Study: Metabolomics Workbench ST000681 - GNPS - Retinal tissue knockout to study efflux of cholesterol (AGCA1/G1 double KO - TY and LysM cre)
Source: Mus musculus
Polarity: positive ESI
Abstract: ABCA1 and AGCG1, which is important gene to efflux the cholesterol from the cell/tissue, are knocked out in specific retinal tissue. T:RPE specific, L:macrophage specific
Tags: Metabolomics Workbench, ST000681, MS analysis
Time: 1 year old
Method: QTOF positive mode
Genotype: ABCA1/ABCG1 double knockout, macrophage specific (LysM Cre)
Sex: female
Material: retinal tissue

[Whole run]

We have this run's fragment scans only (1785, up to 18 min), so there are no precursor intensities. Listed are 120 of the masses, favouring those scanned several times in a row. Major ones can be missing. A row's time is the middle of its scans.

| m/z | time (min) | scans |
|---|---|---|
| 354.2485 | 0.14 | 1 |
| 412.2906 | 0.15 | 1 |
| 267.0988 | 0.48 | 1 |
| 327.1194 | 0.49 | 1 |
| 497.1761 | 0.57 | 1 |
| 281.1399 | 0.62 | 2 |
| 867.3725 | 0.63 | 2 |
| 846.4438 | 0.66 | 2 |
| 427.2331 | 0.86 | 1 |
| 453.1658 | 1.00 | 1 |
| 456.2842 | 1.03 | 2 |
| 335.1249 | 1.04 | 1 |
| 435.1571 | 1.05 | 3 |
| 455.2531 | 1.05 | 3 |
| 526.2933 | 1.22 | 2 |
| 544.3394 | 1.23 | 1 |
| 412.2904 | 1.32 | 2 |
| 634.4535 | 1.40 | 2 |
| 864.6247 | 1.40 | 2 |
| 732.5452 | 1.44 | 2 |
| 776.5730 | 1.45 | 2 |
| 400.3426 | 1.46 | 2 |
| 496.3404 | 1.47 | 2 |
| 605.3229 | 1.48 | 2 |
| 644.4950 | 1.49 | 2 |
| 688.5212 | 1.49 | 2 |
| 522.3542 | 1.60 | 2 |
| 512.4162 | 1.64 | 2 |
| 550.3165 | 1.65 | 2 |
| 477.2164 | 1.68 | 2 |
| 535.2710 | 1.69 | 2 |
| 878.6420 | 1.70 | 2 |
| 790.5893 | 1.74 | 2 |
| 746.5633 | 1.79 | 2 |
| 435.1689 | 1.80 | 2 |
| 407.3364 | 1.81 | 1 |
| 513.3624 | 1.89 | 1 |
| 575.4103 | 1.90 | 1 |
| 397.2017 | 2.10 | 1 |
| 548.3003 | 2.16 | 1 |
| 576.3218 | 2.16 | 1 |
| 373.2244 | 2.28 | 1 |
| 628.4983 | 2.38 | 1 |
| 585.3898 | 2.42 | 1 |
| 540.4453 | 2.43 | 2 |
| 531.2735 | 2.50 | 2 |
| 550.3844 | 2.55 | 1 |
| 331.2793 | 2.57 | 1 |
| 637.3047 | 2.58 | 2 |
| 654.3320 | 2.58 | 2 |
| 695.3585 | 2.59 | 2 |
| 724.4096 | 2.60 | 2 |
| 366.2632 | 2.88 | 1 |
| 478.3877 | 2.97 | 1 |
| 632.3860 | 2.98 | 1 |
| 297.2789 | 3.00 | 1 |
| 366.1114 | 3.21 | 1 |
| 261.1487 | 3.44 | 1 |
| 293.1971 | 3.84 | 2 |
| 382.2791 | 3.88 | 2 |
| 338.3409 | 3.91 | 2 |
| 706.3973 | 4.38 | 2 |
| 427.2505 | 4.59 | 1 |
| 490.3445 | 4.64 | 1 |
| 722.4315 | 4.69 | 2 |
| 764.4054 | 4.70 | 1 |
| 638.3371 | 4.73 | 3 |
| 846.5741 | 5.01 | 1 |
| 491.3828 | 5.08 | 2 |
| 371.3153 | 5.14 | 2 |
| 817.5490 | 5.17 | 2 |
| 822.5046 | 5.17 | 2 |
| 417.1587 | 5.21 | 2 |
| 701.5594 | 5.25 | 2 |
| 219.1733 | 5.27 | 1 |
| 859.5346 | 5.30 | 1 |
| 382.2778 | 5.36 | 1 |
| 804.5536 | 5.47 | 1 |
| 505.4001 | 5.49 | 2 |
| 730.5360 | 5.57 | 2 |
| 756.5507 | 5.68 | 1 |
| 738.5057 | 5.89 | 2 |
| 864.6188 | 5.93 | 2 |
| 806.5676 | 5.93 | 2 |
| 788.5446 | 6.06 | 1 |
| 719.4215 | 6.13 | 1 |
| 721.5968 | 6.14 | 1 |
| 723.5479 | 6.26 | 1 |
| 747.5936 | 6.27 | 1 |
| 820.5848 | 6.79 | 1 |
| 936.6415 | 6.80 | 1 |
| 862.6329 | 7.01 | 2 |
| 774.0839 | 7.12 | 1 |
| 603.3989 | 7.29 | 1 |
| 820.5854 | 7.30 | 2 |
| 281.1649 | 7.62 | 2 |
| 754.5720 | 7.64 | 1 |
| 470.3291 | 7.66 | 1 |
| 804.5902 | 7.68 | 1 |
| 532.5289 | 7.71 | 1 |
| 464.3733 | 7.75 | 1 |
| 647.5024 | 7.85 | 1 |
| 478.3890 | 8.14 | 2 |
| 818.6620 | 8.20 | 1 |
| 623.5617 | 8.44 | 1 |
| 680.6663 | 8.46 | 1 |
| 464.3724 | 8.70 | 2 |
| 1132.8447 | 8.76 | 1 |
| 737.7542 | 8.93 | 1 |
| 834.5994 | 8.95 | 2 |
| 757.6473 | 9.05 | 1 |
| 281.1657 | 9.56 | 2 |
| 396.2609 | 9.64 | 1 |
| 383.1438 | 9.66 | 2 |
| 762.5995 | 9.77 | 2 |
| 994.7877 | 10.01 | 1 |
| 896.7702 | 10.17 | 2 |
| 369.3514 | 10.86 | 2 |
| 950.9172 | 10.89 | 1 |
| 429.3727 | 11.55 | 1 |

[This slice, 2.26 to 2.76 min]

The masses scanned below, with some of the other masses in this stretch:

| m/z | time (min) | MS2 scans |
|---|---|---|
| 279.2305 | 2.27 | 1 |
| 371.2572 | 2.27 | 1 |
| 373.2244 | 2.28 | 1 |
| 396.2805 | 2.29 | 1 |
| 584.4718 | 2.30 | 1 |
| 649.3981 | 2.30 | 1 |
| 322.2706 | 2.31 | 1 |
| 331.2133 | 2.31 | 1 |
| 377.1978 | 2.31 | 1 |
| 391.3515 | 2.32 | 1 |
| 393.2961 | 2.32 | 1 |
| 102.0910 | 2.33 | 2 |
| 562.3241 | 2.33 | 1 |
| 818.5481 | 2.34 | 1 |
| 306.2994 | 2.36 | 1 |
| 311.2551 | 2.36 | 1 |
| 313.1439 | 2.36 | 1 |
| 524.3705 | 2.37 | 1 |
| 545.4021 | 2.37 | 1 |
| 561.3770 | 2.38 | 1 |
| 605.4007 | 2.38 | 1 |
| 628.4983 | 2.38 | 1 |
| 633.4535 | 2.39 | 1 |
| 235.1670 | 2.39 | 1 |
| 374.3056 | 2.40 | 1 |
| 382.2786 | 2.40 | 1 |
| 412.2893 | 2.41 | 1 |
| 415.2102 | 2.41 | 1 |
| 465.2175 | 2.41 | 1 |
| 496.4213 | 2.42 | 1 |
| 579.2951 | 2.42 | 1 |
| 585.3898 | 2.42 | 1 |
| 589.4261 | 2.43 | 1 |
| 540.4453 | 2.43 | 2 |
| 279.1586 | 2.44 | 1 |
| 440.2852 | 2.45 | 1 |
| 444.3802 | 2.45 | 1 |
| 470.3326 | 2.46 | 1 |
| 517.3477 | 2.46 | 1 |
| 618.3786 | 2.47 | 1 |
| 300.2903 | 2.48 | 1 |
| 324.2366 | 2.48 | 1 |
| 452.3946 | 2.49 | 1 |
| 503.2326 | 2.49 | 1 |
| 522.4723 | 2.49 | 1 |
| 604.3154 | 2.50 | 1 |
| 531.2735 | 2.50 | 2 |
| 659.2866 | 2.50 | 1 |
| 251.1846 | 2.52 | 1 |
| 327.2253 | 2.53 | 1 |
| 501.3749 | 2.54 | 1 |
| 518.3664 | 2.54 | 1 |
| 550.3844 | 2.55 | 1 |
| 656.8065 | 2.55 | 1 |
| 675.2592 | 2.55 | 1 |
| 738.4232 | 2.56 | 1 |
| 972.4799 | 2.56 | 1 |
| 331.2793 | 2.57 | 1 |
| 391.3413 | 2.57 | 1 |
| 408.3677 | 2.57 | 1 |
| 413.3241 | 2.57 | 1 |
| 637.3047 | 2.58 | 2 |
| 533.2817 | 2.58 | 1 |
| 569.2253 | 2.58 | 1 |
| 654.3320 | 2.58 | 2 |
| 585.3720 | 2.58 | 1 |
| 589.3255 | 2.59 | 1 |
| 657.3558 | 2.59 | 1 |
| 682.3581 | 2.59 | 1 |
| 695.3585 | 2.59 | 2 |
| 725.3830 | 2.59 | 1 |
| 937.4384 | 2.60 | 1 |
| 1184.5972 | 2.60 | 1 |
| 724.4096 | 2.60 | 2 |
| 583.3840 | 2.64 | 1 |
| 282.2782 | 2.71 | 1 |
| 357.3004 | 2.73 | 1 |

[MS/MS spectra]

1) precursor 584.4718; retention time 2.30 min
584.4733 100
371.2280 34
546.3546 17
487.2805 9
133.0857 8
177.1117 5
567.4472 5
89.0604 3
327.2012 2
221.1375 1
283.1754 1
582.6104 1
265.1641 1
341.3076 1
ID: [M+NH4]+ of C30H62O9; a weak lead is CCCCCCCCCCCCCCOCCOCCOCCOCCOCCOCCOCCOCCO or something close to it.
Peak formulas, by exact mass:
- 89.0604 C4H9O2+
- 133.0857 C6H13O3+
- 177.1117 C8H17O4+
- 327.2012 C14H31O8+
- 371.2280 C16H35O9+
- 567.4472 C30H63O9+
- 584.4733 C30H66NO9+ precursor
Possible structures for C30H62O9 [M+NH4]+ (probability):
- CCCCCCCCCCCCCCOCCOCCOCCOCCOCCOCCOCCOCCO, p=42%
- CCCCCCCCCCCCC(C)OCCOCCOCCOCCOCCOCCOCCOCCO (in silico), p=5%
- none of these, p=53%

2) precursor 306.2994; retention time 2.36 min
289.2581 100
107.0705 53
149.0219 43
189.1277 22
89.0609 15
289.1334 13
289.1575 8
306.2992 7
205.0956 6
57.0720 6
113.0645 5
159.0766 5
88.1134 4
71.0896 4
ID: Tentative composition C17H40NO3+. This scan alone may not settle the call. Much of the strong signal is not assigned to this ion.

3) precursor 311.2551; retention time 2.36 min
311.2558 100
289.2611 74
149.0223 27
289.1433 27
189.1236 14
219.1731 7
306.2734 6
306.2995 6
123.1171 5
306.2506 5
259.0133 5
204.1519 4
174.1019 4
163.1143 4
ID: Tentative composition C17H36NaO3+. This ion alone may not settle the call.

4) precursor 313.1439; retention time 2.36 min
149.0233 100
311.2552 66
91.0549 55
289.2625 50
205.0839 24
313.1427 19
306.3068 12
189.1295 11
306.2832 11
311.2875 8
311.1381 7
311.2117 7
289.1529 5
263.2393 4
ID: [M+H]+ of C19H20O4; a weak lead is Benzyl butyl phthalate, CCCCOC(=O)c1ccccc1C(=O)OCc1ccccc1 or something close to it.

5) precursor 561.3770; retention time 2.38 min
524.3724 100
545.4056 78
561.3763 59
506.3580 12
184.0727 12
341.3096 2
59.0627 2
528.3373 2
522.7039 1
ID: Tentative composition C28H58KO8+. This ion alone may not settle the call.

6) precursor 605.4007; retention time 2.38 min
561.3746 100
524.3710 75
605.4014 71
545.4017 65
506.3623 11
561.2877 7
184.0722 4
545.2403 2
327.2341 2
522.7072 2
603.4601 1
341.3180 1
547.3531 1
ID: Comes out with scan 1, and the two masses fit one molecule, C30H62O9, as [M+NH4]+ there and [M+K]+ here. The ion is then C30H62KO9+.

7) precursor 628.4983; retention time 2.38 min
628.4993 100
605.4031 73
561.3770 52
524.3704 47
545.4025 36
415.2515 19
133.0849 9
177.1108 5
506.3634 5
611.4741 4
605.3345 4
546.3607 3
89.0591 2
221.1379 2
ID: Tentative composition C32H70NO10+. Much of the strong signal is not assigned to this ion.

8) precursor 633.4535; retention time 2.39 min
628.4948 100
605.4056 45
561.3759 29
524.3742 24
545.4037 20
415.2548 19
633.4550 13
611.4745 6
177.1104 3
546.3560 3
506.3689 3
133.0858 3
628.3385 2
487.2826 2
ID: Tentative composition C32H66NaO10+. This ion alone may not settle the call. Much of the strong signal is not assigned to this ion.

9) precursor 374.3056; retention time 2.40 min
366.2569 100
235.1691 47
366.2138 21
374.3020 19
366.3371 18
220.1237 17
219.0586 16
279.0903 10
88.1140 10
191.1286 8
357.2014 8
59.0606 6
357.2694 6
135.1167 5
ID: Low-mass fragments fit 135.1167 C10H15+, 59.0606 C2H7N2+.

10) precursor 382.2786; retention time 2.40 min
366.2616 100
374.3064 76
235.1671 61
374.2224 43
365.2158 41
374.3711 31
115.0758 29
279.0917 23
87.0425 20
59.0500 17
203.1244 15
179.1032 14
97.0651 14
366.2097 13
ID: Low-mass fragments fit 115.0758 C6H11O2+, 97.0651 C6H9O+, 59.0500 C3H7O+.

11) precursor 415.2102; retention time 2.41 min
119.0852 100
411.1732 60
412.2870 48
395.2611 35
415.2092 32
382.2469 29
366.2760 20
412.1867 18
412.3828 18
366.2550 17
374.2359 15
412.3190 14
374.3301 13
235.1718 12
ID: Low-mass fragments fit 119.0852 C9H11+.

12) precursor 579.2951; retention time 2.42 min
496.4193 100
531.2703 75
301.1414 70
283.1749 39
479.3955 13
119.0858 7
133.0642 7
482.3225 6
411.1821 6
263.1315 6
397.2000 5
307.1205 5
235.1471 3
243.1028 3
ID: Ion C32H44NaO8+, likely [2M+Na]+ of C16H22O4; structure open. Likely class: Benzene and substituted derivatives. This ion alone may not settle the call.
Peak formulas, by exact mass:
- 119.0858 C9H11+
- 133.0642 C9H9O+
- 283.1749 C12H27O7+
- 411.1821 C24H27O6+
- 531.2703 C31H40NaO6+

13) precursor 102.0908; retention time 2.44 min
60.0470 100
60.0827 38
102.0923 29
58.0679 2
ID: Tentative composition C5H12NO+. Much of the strong signal is not assigned to this ion.

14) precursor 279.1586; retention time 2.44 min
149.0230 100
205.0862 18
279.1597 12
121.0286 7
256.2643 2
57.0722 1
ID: [M+H]+ of C16H22O4; a weak lead is Dibutyl phthalate, CCCCOC(=O)c1ccccc1C(=O)OCCCC or something close to it.
Peak formulas, by exact mass:
- 121.0286 C7H5O2+
- 149.0230 C8H5O3+
- 205.0862 C12H13O3+
- 279.1597 C16H23O4+ precursor
Possible structures for C16H22O4 [M+H]+ (probability):
- Dibutyl phthalate, CCCCOC(=O)c1ccccc1C(=O)OCCCC, p=36%
- Butyl isobutyl phthalate, CCCCOC(=O)c1ccccc1C(=O)OCC(C)C, p=9%
- Octyl hydrogen phthalate, CCCCCCCCOC(=O)c1ccccc1C(=O)O, p=9%
- Diisobutyl phthalate, CC(C)COC(=O)c1ccccc1C(=O)OCC(C)C, p=7%
- none of these, p=39%

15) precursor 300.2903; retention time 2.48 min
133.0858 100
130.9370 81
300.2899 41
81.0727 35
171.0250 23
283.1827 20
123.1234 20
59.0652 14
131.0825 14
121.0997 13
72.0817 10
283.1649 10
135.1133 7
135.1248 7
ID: Ion C18H38NO2+, likely [M+H]+ of C18H37NO2; structure open. Much of the strong signal is not assigned to this ion.

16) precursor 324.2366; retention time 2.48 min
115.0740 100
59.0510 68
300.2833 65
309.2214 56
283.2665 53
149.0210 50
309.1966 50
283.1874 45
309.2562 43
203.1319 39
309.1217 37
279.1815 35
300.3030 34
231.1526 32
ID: Not annotated.

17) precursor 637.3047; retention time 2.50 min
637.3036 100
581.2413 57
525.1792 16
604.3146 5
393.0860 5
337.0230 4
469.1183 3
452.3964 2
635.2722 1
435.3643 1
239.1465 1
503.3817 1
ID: Tentative composition C33H51O8P2+. This ion alone may not settle the call.
Peak formulas, by exact mass:
- 337.0230 C11H15O8P2+
- 393.0860 C15H23O8P2+
- 469.1183 C21H27O8P2+
- 525.1792 C25H35O8P2+
- 581.2413 C29H43O8P2+
- 637.3036 C33H51O8P2+ precursor

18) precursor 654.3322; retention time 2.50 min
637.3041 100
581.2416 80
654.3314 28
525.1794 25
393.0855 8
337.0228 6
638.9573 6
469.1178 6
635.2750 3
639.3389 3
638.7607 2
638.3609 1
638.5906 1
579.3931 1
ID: [M+NH4]+ of C33H50O8P2; best candidate, uncertain: CC(C)(C)c1ccc(OP2(=O)OCC3(CO2)COP(=O)(Oc2ccc(C(C)(C)C)cc2C(C)(C)C)OC3)c(C(C)(C)C)c1.
Peak formulas, by exact mass:
- 337.0228 C11H15O8P2+
- 393.0855 C15H23O8P2+
- 469.1178 C21H27O8P2+
- 525.1794 C25H35O8P2+
- 581.2416 C29H43O8P2+
- 637.3041 C33H51O8P2+
- 654.3314 C33H54NO8P2+ precursor
Possible structures for C33H50O8P2 [M+NH4]+ (probability):
- CC(C)(C)c1ccc(OP2(=O)OCC3(CO2)COP(=O)(Oc2ccc(C(C)(C)C)cc2C(C)(C)C)OC3)c(C(C)(C)C)c1, p=63%
- none of these, p=37%

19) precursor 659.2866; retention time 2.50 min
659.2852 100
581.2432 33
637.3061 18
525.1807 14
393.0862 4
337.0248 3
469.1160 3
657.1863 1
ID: Elutes with scan 18, and together they fit one molecule, C33H50O8P2, as [M+NH4]+ there and [M+Na]+ here. So this ion is probably C33H50NaO8P2+.
Peak formulas, by exact mass:
- 525.1807 C25H35O8P2+
- 659.2852 C33H50NaO8P2+ precursor
Possible structures for C33H50O8P2 [M+Na]+ (probability):
- CC(C)(C)c1ccc(OP2(=O)OCC3(CO2)COP(=O)(Oc2ccc(C(C)(C)C)cc2C(C)(C)C)OC3)c(C(C)(C)C)c1, p=48%
- none of these, p=52%

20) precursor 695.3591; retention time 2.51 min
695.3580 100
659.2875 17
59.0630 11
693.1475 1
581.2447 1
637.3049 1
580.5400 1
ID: Tentative composition C35H57N2O8P2+. This ion alone may not settle the call.

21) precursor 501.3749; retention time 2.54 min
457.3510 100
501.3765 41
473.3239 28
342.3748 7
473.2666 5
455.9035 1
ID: Ion C26H54NaO7+, likely [M+Na]+ of C26H54O7; structure open.

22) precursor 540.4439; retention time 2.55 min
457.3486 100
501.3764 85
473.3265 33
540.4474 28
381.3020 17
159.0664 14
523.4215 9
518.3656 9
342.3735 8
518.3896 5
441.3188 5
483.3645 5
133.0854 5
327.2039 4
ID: Tentative composition C28H62NO8+. This scan alone may not settle the call. Much of the strong signal is not assigned to this ion.

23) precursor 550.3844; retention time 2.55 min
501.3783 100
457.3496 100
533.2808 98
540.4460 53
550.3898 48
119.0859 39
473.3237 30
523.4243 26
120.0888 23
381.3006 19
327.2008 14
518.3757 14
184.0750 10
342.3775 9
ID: Tentative composition C28H57NO7P+. This scan alone may not settle the call.

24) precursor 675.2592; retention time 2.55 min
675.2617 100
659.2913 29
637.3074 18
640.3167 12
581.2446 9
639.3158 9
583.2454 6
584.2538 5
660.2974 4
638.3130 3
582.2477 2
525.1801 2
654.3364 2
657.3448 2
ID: Appears at about the same time as scan 18, and the two masses fit one molecule, C33H50O8P2, as [M+NH4]+ there and [M+K]+ here. So this ion is probably C33H50KO8P2+.

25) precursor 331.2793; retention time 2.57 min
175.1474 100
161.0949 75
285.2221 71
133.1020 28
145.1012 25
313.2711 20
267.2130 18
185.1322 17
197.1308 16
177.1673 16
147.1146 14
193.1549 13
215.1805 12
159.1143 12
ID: Unknown.

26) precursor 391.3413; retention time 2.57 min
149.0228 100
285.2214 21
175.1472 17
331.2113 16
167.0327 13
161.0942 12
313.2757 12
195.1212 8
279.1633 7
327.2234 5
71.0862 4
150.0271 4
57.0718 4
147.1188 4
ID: Ion formula C22H47O5+; adduct and structure open. This ion alone may not settle the call.

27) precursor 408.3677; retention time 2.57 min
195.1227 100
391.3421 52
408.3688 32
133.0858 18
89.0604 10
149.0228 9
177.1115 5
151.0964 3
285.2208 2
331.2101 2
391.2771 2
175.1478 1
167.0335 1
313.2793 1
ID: [M+NH4]+ of C22H46O5; a weak lead is 2-[2-[2-(2-tetradecoxyethoxy)ethoxy]ethoxy]ethanol, CCCCCCCCCCCCCCOCCOCCOCCOCCO or something close to it.
Peak formulas, by exact mass:
- 195.1227 C8H19O5+
- 391.3421 C22H47O5+
- 408.3688 C22H50NO5+ precursor

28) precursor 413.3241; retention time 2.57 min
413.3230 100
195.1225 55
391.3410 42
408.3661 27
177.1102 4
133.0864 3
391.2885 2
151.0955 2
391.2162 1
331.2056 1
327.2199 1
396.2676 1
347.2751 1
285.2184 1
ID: Comes out with scan 27, and together they fit one molecule, C22H46O5, as [M+NH4]+ there and [M+Na]+ here. That would make the ion C22H46NaO5+.

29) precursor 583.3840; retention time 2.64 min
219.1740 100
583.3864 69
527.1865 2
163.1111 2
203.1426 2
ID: Tentative composition C33H51N4O5+.
Peak formulas, by exact mass:
- 219.1740 C15H23O+
- 583.3864 C33H51N4O5+ precursor
Possible structures for C33H47N3O5 [M+NH4]+ (probability):
- CC(C)(C)c1cc(Cn2c(=O)[nH]c(=O)n(Cc3cc(C(C)(C)C)c(O)c(C(C)(C)C)c3)c2=O)cc(C(C)(C)C)c1O, p=46%
- none of these, p=54%

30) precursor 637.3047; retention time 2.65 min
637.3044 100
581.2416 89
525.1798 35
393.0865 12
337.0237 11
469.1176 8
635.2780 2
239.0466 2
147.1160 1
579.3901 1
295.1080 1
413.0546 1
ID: Comes out with scan 18, and the two masses fit one molecule, C33H50O8P2, as [M+NH4]+ there and [M+H]+ here. So this ion is probably C33H51O8P2+.
Peak formulas, by exact mass:
- 393.0865 C15H23O8P2+
- 469.1176 C21H27O8P2+
- 525.1798 C25H35O8P2+
- 581.2416 C29H43O8P2+
- 637.3044 C33H51O8P2+ precursor

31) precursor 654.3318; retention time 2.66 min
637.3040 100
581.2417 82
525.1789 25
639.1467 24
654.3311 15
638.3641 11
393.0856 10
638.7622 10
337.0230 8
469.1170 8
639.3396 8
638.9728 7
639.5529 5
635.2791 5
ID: [M+NH4]+ of C33H50O8P2; best candidate, uncertain: CC(C)(C)c1ccc(OP2(=O)OCC3(CO2)COP(=O)(Oc2ccc(C(C)(C)C)cc2C(C)(C)C)OC3)c(C(C)(C)C)c1.
Peak formulas, by exact mass:
- 337.0230 C11H15O8P2+
- 393.0856 C15H23O8P2+
- 469.1170 C21H27O8P2+
- 525.1789 C25H35O8P2+
- 581.2417 C29H43O8P2+
- 637.3040 C33H51O8P2+
- 654.3311 C33H54NO8P2+ precursor
Possible structures for C33H50O8P2 [M+NH4]+ (probability):
- CC(C)(C)c1ccc(OP2(=O)OCC3(CO2)COP(=O)(Oc2ccc(C(C)(C)C)cc2C(C)(C)C)OC3)c(C(C)(C)C)c1, p=61%
- none of these, p=39%

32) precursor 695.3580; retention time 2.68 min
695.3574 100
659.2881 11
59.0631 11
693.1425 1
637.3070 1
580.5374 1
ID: Tentative composition C35H57N2O8P2+. This ion alone may not settle the call.

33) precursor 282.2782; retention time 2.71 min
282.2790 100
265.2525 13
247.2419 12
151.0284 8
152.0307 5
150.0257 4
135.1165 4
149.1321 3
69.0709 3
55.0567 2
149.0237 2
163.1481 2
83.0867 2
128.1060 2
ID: Tentative composition C18H36NO+.
Peak formulas, by exact mass:
- 128.1060 C7H14NO+
- 135.1165 C10H15+
- 149.1321 C11H17+
- 247.2419 C18H31+
- 265.2525 C18H33O+
- 282.2790 C18H36NO+ precursor

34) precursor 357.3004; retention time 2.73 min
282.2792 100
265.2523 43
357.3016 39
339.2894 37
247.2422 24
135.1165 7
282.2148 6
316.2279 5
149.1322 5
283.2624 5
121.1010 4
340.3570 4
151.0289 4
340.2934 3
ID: Ion formula C21H41O4+; adduct and structure open.
Peak formulas, by exact mass:
- 121.1010 C9H13+
- 135.1165 C10H15+
- 149.1322 C11H17+
- 247.2422 C18H31+
- 265.2523 C18H33O+
- 283.2624 C18H35O2+
- 339.2894 C21H39O3+
- 357.3016 C21H41O4+ precursor

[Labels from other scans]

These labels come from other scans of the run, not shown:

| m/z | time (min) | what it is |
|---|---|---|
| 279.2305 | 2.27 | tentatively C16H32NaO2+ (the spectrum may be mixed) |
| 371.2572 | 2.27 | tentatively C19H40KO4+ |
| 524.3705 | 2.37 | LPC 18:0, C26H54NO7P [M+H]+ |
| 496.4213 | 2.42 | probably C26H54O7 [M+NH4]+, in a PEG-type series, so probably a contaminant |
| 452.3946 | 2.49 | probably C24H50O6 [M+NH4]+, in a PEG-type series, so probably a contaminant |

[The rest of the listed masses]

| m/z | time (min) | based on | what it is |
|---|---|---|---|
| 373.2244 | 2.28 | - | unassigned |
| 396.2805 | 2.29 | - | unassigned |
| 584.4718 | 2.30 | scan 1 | tentatively CCCCCCCCCCCCCCOCCOCCOCCOCCOCCOCCOCCOCCO or an isomer, C30H62O9 [M+NH4]+, usually a lab contaminant |
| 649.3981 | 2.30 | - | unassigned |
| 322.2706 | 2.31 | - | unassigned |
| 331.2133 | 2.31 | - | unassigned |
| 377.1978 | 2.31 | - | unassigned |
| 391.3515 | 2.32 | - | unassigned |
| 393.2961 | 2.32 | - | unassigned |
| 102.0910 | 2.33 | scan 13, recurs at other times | tentatively C5H12NO+ (the spectrum may be mixed) (perhaps background, or a peak's tail) |
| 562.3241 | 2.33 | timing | probably [M+K]+ of the molecule that gives 524.3705 (LPC 18:0) |
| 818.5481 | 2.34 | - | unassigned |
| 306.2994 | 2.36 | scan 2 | tentatively C17H40NO3+ (the spectrum may be mixed), in a PEG-type series, so probably a contaminant |
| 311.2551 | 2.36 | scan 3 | tentatively C17H36NaO3+ |
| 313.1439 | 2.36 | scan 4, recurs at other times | tentatively Benzyl butyl phthalate or an isomer, C19H20O4 [M+H]+, usually a lab contaminant (perhaps background, or a peak's tail) |
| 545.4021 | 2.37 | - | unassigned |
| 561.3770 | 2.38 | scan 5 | tentatively C28H58KO8+ |
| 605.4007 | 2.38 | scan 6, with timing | probably [M+K]+ of the molecule that gives 584.4718 (tentatively CCCCCCCCCCCCCCOCCOCCOCCOCCOCCOCCOCCOCCO or an isomer), usually a lab contaminant |
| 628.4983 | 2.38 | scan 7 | tentatively C32H70NO10+ (the spectrum may be mixed), in a PEG-type series, so probably a contaminant |
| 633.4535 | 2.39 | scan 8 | tentatively C32H66NaO10+ (the spectrum may be mixed) |
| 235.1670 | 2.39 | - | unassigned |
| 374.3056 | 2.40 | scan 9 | unassigned |
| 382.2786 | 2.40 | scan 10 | unassigned |
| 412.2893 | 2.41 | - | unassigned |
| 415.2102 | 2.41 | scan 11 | unassigned |
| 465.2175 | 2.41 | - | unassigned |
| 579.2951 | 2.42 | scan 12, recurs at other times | probably C16H22O4 [2M+Na]+ (perhaps background, or a peak's tail) |
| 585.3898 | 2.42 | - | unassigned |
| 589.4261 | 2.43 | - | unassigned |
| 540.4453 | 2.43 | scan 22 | tentatively C28H62NO8+ (the spectrum may be mixed), in a PEG-type series, so probably a contaminant |
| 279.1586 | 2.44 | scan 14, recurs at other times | tentatively Dibutyl phthalate or an isomer, C16H22O4 [M+H]+, usually a lab contaminant (perhaps background, or a peak's tail) |
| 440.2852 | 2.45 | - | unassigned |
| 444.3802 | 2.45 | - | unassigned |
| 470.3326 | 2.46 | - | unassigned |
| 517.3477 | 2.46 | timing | probably [M+K]+ of the molecule that gives 501.3749 (C26H54O7) |
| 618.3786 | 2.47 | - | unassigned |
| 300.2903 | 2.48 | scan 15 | probably C18H37NO2 [M+H]+ (the spectrum may be mixed) |
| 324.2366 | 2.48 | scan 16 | unassigned |
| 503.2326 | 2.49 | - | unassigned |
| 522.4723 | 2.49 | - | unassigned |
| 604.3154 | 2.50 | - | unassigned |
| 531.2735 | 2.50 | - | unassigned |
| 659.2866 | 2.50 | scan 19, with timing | probably [M+Na]+ of the molecule that gives 654.3320 (C33H50O8P2), usually a lab contaminant |
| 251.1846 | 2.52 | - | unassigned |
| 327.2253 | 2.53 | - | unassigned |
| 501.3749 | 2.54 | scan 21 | probably C26H54O7 [M+Na]+ |
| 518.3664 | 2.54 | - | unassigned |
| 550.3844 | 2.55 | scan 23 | tentatively C28H57NO7P+ |
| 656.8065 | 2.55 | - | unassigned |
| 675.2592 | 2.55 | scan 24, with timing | probably [M+K]+ of the molecule that gives 654.3320 (C33H50O8P2), usually a lab contaminant |
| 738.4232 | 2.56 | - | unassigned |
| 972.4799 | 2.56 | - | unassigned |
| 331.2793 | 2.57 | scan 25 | unassigned |
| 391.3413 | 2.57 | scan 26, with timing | probably [M+H]+ of the molecule that gives 408.3677 (C22H46O5), usually a lab contaminant |
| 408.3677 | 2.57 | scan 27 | tentatively 2-[2-[2-(2-tetradecoxyethoxy)ethoxy]ethoxy]ethanol or an isomer, C22H46O5 [M+NH4]+, usually a lab contaminant |
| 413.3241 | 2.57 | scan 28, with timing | probably [M+Na]+ of the molecule that gives 408.3677 (C22H46O5), usually a lab contaminant |
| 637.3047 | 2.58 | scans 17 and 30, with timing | probably [M+H]+ of the molecule that gives 654.3320 (C33H50O8P2), usually a lab contaminant |
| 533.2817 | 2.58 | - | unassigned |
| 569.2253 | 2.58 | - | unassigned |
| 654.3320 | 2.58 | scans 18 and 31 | tentatively CC(C)(C)c1ccc(OP2(=O)OCC3(CO2)COP(=O)(Oc2ccc(C(C)(C)C)cc2C(C)(C)C)OC3)c(C(C)(C)C)c1, C33H50O8P2 [M+NH4]+, usually a lab contaminant |
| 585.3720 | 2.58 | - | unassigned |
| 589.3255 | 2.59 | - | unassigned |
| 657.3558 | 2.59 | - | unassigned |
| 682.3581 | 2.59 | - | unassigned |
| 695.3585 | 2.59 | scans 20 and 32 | tentatively C35H57N2O8P2+ |
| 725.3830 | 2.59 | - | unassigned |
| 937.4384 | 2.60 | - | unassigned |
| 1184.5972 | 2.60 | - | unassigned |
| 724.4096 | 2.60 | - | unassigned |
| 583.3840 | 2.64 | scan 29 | tentatively C33H51N4O5+ |
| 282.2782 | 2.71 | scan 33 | tentatively C18H36NO+ |
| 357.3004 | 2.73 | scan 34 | C21H41O4+ |

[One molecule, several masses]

- At 2.30 min, 2 masses probably come from one molecule, tentatively CCCCCCCCCCCCCCOCCOCCOCCOCCOCCOCCOCCOCCO or an isomer (C30H62O9), usually a lab contaminant: 584.4718 [M+NH4]+ and 605.4007 [M+K]+.
- At 2.37 min, 2 masses probably come from one molecule, LPC 18:0 (C26H54NO7P): 524.3705 [M+H]+ and 562.3241 [M+K]+.
- At 2.54 min, 2 masses probably come from one molecule, C26H54O7: 501.3749 [M+Na]+ and 517.3477 [M+K]+.
- At 2.57 min, 3 masses probably come from one molecule, tentatively 2-[2-[2-(2-tetradecoxyethoxy)ethoxy]ethoxy]ethanol or an isomer (C22H46O5), usually a lab contaminant: 408.3677 [M+NH4]+, 391.3413 [M+H]+ and 413.3241 [M+Na]+.
- At 2.58 min, 4 masses probably come from one molecule, tentatively CC(C)(C)c1ccc(OP2(=O)OCC3(CO2)COP(=O)(Oc2ccc(C(C)(C)C)cc2C(C)(C)C)OC3)c(C(C)(C)C)c1 (C33H50O8P2), usually a lab contaminant: 654.3320 [M+NH4]+, 637.3047 [M+H]+, 659.2866 [M+Na]+ and 675.2592 [M+K]+.